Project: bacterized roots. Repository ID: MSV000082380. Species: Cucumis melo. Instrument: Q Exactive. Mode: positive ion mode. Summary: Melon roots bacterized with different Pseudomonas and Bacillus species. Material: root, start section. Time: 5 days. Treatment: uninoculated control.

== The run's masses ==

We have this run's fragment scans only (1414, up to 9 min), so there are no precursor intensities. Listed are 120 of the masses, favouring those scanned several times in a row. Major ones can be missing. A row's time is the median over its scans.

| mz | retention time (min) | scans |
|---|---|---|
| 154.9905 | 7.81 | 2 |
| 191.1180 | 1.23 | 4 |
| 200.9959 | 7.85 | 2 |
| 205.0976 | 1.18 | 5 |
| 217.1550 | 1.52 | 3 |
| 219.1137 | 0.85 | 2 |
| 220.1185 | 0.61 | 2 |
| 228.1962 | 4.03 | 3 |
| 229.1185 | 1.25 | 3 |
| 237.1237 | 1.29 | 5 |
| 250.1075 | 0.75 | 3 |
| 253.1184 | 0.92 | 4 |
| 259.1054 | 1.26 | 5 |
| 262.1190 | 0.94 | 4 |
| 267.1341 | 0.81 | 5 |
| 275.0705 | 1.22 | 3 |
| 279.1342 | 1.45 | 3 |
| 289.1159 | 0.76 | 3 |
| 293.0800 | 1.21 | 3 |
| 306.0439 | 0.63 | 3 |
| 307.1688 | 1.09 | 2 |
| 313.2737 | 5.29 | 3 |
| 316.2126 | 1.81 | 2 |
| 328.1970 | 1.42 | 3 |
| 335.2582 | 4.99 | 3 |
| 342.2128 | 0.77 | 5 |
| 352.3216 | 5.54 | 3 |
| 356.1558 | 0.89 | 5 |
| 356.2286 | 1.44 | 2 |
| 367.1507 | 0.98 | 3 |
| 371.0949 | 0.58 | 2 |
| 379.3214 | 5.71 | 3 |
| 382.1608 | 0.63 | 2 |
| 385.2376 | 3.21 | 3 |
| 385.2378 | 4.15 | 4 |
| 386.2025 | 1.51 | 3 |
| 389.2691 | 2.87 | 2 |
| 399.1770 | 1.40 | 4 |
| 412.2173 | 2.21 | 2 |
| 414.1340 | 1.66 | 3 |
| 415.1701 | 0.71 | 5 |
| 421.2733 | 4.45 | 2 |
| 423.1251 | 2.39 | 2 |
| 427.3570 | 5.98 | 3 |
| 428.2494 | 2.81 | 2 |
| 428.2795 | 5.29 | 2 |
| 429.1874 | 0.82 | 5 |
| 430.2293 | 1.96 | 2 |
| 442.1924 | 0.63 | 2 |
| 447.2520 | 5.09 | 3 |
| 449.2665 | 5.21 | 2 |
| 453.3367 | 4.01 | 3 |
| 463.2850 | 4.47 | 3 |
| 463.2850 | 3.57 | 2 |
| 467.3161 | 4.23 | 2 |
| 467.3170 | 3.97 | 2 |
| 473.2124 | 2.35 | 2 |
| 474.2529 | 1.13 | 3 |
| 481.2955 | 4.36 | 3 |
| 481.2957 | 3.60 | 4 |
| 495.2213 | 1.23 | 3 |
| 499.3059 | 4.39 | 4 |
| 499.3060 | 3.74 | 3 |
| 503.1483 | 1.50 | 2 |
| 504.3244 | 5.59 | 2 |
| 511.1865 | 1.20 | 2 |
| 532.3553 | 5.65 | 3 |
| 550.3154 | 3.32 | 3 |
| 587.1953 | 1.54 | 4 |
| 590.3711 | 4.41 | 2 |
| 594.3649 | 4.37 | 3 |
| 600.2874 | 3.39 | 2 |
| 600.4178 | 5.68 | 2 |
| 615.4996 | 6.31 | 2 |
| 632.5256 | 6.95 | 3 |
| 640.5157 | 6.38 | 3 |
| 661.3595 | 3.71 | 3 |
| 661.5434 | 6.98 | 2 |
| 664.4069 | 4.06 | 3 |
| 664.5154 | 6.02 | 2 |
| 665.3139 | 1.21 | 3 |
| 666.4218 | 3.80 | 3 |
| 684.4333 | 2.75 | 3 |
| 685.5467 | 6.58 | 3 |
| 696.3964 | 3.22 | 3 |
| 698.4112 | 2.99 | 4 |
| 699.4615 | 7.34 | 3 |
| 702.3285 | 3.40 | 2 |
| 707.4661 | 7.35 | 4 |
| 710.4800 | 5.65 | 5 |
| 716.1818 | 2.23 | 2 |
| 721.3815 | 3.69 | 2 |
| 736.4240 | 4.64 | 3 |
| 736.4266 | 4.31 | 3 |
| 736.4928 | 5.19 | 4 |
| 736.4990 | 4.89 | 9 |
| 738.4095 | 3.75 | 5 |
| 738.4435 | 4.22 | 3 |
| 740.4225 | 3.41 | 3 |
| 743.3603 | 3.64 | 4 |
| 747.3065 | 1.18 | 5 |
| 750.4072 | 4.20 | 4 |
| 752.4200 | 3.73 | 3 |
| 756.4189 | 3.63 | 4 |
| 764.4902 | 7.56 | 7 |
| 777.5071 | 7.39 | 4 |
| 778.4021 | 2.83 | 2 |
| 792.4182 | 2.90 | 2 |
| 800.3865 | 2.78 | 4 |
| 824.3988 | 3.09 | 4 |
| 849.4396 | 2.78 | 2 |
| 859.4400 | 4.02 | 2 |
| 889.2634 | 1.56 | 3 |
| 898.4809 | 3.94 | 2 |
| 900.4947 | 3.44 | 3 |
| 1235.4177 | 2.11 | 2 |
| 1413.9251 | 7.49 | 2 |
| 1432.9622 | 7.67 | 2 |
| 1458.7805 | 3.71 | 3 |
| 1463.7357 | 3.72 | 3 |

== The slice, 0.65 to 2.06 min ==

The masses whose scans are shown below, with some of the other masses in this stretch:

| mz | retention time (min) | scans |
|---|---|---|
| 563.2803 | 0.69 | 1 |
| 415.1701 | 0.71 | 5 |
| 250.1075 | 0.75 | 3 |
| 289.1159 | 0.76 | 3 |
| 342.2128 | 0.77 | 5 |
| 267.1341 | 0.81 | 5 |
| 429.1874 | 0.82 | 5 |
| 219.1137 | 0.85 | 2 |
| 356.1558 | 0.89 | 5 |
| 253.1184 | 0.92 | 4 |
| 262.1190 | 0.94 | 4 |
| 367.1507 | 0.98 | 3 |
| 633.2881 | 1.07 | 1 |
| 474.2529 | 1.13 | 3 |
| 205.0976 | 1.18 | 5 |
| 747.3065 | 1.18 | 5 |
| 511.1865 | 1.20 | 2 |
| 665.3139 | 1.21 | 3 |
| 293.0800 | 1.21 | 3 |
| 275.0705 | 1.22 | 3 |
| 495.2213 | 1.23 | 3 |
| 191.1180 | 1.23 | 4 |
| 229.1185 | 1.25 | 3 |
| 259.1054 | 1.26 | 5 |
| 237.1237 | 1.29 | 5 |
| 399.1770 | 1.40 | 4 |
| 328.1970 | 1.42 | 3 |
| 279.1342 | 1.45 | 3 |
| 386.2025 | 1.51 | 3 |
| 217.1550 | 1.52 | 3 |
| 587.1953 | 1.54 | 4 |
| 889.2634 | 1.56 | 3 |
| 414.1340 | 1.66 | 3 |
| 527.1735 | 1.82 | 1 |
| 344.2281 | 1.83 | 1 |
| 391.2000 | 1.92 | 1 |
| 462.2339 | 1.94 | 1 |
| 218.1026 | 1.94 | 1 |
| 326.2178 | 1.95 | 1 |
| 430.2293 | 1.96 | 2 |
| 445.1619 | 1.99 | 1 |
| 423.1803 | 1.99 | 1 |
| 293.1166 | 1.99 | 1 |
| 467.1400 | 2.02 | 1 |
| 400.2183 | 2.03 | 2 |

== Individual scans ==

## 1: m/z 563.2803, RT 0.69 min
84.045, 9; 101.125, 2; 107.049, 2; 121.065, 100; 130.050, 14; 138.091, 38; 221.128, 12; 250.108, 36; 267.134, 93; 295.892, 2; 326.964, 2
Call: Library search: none. Tentative formulas, best first: C25H43N2O12+, score 0.19. Small ions: 138.091 C8H12NO+, 130.050 C5H8NO3+, 121.065 C8H9O+, 84.045 C4H6NO+.

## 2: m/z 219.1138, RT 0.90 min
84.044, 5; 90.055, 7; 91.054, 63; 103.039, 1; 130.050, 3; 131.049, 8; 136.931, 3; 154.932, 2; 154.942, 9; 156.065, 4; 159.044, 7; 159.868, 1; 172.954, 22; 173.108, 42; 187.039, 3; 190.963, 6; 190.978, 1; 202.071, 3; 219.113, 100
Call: Ion formula probably C12H15N2O2+. This scan alone may not settle the call. (p = 0.66).
Annotated peaks:
84.044 = C4H6NO+
90.055 = C3H8NO2+
91.054 = C7H7+
131.049 = C9H7O+
159.044 = C10H7O2+
173.108 = C11H13N2+
219.113 = C12H15N2O2+ (precursor)

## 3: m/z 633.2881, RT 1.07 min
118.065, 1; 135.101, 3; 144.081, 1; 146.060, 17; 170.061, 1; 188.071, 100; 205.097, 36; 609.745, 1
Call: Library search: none. Tentative formulas, best first: C28H45N2O14+, score 0.35.

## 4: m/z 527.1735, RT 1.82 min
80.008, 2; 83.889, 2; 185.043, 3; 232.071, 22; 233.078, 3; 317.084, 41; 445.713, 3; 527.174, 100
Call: Tentatively COc1cc(C=CCO)cc(OC)c1OC1OC(CO)C(O)C(O)C1OC1OCC(O)(CO)C1O or a related isomer (C22H32O13, [M+Na]+). (p = 0.51). Class: Organooxygen compounds.
Ranked candidates for C22H32O13 [M+Na]+:
COc1cc(C=CCO)cc(OC)c1OC1OC(CO)C(O)C(O)C1OC1OCC(O)(CO)C1O 0.19
Tinosinen, COc1cc(C=CCO)cc(OC)c1OC1OC(CO)C(O)C(OC2OCC(O)(CO)C2O)C1O 0.16
COc1cc(C=CCO)cc(OC)c1OC1OC(CO)C(O)C(OC2OCC(O)(OC)C2O)C1O 0.04
other 0.61
Annotated peaks:
185.043 = C6H10NaO5+
232.071 = C11H13NaO4+•
233.078 = C11H14NaO4+
317.084 = C11H18NaO9+
527.174 = C22H32NaO13+ (precursor)

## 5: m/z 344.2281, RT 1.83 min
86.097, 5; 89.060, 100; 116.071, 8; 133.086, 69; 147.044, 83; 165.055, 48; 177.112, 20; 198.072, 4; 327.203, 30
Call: [M+NH4]+ of C14H30O8, probably heptaethylene glycol, OCCOCCOCCOCCOCCOCCOCCO. (p = 0.85). Class: Organooxygen compounds.
Ranked candidates for C14H30O8 [M+NH4]+:
heptaethylene glycol, OCCOCCOCCOCCOCCOCCOCCO 0.85
other 0.15
Annotated peaks:
89.060 = C4H9O2+ (*CCOCCO)
133.086 = C6H13O3+ (*CCOCCOCCO)
147.044 = C9H7O2+
165.055 = C9H9O3+
177.112 = C8H17O4+ (*CCOCCOCCOCCO)
327.203 = C14H31O8+

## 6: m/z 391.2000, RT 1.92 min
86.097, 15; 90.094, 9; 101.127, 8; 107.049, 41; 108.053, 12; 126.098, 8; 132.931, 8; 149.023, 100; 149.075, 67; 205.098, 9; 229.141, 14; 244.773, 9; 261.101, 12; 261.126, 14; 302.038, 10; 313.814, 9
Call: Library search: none. No formula scored well. Small ions: 107.049 C7H7O+, 86.097 C5H12N+.

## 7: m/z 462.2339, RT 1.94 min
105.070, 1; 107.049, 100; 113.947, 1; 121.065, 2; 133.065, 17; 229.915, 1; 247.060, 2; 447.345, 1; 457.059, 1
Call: Ion formula probably C21H36NO10+. This scan alone may not settle the call. (p = 0.80).
Annotated peaks:
107.049 = C7H7O+
133.065 = C9H9O+

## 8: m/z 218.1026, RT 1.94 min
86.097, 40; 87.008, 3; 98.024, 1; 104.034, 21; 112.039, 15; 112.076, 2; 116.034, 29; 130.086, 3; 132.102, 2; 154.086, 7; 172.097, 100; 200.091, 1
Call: Likely formula C9H15NO5 ([M+H]+, ion C9H16NO5+). (p = 1.00). Class: Carboxylic acids and derivatives.
Ranked candidates for C9H15NO5 [M+H]+:
2-[(2-carboxyacetyl)amino]-4-methylpentanoic acid, CC(C)CC(NC(=O)CC(=O)O)C(=O)O (in silico) 0.20
other 0.80
Annotated peaks:
86.097 = C5H12N+
104.034 = C3H6NO3+
112.039 = C5H6NO2+
116.034 = C4H6NO3+
154.086 = C8H12NO2+
172.097 = C8H14NO3+

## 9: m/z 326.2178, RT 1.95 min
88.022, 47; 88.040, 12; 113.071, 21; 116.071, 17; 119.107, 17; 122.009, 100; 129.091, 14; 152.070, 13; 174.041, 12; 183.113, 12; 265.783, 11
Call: Ion formula probably C14H32NO7+. This ion alone may not settle the call. (p = 0.64).
Annotated peaks:
88.040 = C3H6NO2+
116.071 = C5H10NO2+
119.107 = C6H15O2+
122.009 = C2H4NO5+
129.091 = C7H13O2+
152.070 = C8H10NO2+

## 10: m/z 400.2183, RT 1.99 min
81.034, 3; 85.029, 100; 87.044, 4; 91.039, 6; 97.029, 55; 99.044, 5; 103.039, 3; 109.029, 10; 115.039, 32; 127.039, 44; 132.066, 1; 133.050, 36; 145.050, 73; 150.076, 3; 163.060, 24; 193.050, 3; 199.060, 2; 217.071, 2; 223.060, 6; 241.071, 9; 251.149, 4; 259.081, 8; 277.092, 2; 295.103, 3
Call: Likely formula C16H30O10 ([M+NH4]+, ion C16H34NO10+). (p = 0.97). Class: Fatty Acyls.
Ranked candidates for C16H30O10 [M+NH4]+:
CC(C)CCOC1OC(COC2OCC(O)C(O)C2O)C(O)C(O)C1O 0.10
CCCCCOC1OC(COC2OCC(O)C(O)C2O)C(O)C(O)C1O (in silico) 0.08
other 0.82
Annotated peaks:
85.029 = C4H5O2+
91.039 = C3H7O3+
97.029 = C5H5O2+
99.044 = C5H7O2+
109.029 = C6H5O2+
115.039 = C5H7O3+
127.039 = C6H7O3+
133.050 = C5H9O4+
145.050 = C6H9O4+
163.060 = C6H11O5+
251.149 = C11H23O6+

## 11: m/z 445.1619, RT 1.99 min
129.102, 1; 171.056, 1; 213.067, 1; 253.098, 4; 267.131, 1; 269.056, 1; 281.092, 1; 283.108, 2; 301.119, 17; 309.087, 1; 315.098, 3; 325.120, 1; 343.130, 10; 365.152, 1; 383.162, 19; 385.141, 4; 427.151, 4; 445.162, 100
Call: Likely formula C17H30N2O8S ([M+Na]+, ion C17H30N2NaO8S+). This ion alone may not settle the call. (p = 0.92).
Annotated peaks:
253.098 = C10H18N2NaO2S+
283.108 = C11H20N2NaO3S+
309.087 = C12H18N2NaO4S+
315.098 = C11H20N2NaO5S+
343.130 = C13H24N2NaO5S+
365.152 = C16H26N2NaO4S+
383.162 = C16H28N2NaO5S+
385.141 = C15H26N2NaO6S+
427.151 = C17H28N2NaO7S+
445.162 = C17H30N2NaO8S+ (precursor)

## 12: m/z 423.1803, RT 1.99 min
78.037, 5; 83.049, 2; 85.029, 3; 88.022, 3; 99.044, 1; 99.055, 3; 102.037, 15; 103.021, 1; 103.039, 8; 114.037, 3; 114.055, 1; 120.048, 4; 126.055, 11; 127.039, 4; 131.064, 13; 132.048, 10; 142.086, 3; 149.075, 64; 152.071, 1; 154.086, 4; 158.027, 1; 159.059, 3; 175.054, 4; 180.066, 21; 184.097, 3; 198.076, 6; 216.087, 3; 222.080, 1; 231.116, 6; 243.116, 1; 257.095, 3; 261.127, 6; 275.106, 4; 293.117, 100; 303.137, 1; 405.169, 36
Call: Comes out with scan 11, and the two masses fit one molecule, C17H30N2O8S, as [M+Na]+ there and [M+H]+ here. That would make the ion C17H31N2O8S+.
Ranked candidates for C17H30N2O8S [M+H]+:
CC(C)(CO)C(O)C(=O)NCCC(=O)NCCSC(=O)CC(O)CCC(=O)O 0.11
CC(O)(CC(=O)O)CC(=O)SCCNC(=O)CCNC(=O)C(O)C(C)(C)CO (in silico) 0.05
other 0.84
Annotated peaks:
78.037 = C2H8NS+
102.037 = C4H8NS+
103.039 = C4H7O3+
120.048 = C4H10NOS+
126.055 = C6H8NO2+
127.039 = C6H7O3+
131.064 = C5H11N2S+
132.048 = C5H10NOS+
149.075 = C5H13N2OS+
180.066 = C9H10NO3+
198.076 = C9H12NO4+
231.116 = C10H19N2O2S+
261.127 = C11H21N2O3S+
275.106 = C11H19N2O4S+
293.117 = C11H21N2O5S+
405.169 = C17H29N2O7S+

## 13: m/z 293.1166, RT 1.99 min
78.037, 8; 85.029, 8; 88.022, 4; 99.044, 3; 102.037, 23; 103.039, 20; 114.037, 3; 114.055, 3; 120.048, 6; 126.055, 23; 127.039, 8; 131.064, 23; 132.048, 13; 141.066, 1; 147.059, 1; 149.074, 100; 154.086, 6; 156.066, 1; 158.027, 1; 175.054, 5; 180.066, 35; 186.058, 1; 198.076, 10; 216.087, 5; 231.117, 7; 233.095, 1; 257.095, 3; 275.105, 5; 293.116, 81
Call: Ion formula C11H21N2O5S+; adduct and structure open. (p = 0.91).
Annotated peaks:
78.037 = C2H8NS+
85.029 = C4H5O2+
102.037 = C4H8NS+
103.039 = C4H7O3+
120.048 = C4H10NOS+
126.055 = C6H8NO2+
127.039 = C6H7O3+
131.064 = C5H11N2S+
132.048 = C5H10NOS+
149.074 = C5H13N2OS+
154.086 = C8H12NO2+
175.054 = C6H11N2O2S+
180.066 = C9H10NO3+
198.076 = C9H12NO4+
216.087 = C9H14NO5+
231.117 = C10H19N2O2S+
293.116 = C11H21N2O5S+ (precursor)

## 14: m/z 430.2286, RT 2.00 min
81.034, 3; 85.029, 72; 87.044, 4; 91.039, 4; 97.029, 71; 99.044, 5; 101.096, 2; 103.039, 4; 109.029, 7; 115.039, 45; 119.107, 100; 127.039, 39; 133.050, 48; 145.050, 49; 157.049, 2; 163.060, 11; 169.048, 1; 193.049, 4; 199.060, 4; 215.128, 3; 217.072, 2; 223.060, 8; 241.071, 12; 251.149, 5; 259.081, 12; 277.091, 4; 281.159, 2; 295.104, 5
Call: Level 3: related to the [M+NH4]+ ion of 3-Hexenylvicianoside, CCC=CCCOC1OC(COC2OCC(O)C(O)C2O)C(O)C(O)C1O, with +H2O (+18.0106 Da). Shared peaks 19, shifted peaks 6. That gives C17H36NO11+. The link is tentative.
Annotated peaks:
85.029 = C4H5O2+
87.044 = C4H7O2+
91.039 = C3H7O3+
97.029 = C5H5O2+
99.044 = C5H7O2+
101.096 = C6H13O+
103.039 = C4H7O3+
109.029 = C6H5O2+
115.039 = C5H7O3+
119.107 = C6H15O2+
127.039 = C6H7O3+
133.050 = C5H9O4+
145.050 = C6H9O4+
163.060 = C6H11O5+
193.049 = C10H9O4+
199.060 = C9H11O5+
215.128 = C11H19O4+
217.072 = C9H13O6+
223.060 = C11H11O5+
251.149 = C11H23O6+
281.159 = C12H25O7+

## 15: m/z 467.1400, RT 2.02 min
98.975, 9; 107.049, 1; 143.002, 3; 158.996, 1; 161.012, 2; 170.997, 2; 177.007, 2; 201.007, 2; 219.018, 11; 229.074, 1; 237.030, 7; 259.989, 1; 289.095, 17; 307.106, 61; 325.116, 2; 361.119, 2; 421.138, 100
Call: Reads as metal adduct ion. (p = 0.72)

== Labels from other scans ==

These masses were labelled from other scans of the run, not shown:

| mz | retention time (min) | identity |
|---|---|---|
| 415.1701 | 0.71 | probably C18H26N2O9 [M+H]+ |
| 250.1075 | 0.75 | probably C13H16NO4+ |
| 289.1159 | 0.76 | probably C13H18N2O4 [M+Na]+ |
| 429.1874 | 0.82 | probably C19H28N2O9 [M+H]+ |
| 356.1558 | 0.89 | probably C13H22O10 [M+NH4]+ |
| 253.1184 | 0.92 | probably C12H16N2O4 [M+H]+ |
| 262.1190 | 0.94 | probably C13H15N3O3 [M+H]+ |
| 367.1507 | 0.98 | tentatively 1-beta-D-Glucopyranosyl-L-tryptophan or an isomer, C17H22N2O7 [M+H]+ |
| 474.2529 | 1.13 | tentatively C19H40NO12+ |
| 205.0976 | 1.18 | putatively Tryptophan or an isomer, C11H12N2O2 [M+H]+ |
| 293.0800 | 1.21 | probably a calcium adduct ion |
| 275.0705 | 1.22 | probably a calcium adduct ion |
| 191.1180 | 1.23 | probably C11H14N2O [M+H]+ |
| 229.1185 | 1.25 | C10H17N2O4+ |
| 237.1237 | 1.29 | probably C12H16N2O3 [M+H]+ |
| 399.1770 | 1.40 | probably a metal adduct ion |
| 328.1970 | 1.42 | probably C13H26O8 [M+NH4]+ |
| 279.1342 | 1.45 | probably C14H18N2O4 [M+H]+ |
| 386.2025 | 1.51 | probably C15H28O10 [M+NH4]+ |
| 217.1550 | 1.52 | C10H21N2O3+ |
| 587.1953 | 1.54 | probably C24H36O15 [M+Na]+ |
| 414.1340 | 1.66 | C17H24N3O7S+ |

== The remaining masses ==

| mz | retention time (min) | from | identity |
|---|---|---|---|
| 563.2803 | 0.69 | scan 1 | unknown |
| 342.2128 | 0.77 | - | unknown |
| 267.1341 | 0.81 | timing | probably [M+H]+ of the molecule that gives 289.1159 (C13H18N2O4) |
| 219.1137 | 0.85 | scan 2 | tentatively C12H15N2O2+ |
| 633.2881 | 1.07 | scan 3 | unknown |
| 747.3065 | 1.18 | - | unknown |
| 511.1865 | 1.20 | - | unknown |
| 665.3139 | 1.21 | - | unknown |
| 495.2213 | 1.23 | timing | probably [2M+Na]+ of the molecule that gives 237.1237 (C12H16N2O3) |
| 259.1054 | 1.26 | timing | probably [M+Na]+ of the molecule that gives 237.1237 (C12H16N2O3) |
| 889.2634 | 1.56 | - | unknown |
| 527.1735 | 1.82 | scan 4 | tentatively COc1cc(C=CCO)cc(OC)c1OC1OC(CO)C(O)C(O)C1OC1OCC(O)(CO)C1O or an isomer, C22H32O13 [M+Na]+ |
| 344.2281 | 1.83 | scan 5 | likely heptaethylene glycol, C14H30O8 [M+NH4]+, usually a lab contaminant |
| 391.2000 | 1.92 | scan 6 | unknown |
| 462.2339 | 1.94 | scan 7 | tentatively C21H36NO10+ |
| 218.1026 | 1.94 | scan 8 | probably C9H15NO5 [M+H]+ |
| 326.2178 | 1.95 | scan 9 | tentatively C14H32NO7+ |
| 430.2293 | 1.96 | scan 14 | C17H36NO11+ |
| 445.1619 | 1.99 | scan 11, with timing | probably [M+Na]+ of the molecule that gives 423.1803 (C17H30N2O8S) |
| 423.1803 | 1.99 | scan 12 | probably C17H30N2O8S [M+H]+ |
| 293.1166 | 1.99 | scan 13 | C11H21N2O5S+ |
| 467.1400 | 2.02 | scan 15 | probably a metal adduct ion |
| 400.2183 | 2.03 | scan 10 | probably C16H30O10 [M+NH4]+ |

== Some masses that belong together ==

- At 0.76 min, 2 masses probably come from one molecule, C13H18N2O4: 289.1159 [M+Na]+ and 267.1341 [M+H]+.
- At 1.29 min, 3 masses probably come from one molecule, C12H16N2O3: 237.1237 [M+H]+, 259.1054 [M+Na]+ and 495.2213 [2M+Na]+.
- At 1.99 min, 2 masses probably come from one molecule, C17H30N2O8S: 423.1803 [M+H]+ and 445.1619 [M+Na]+.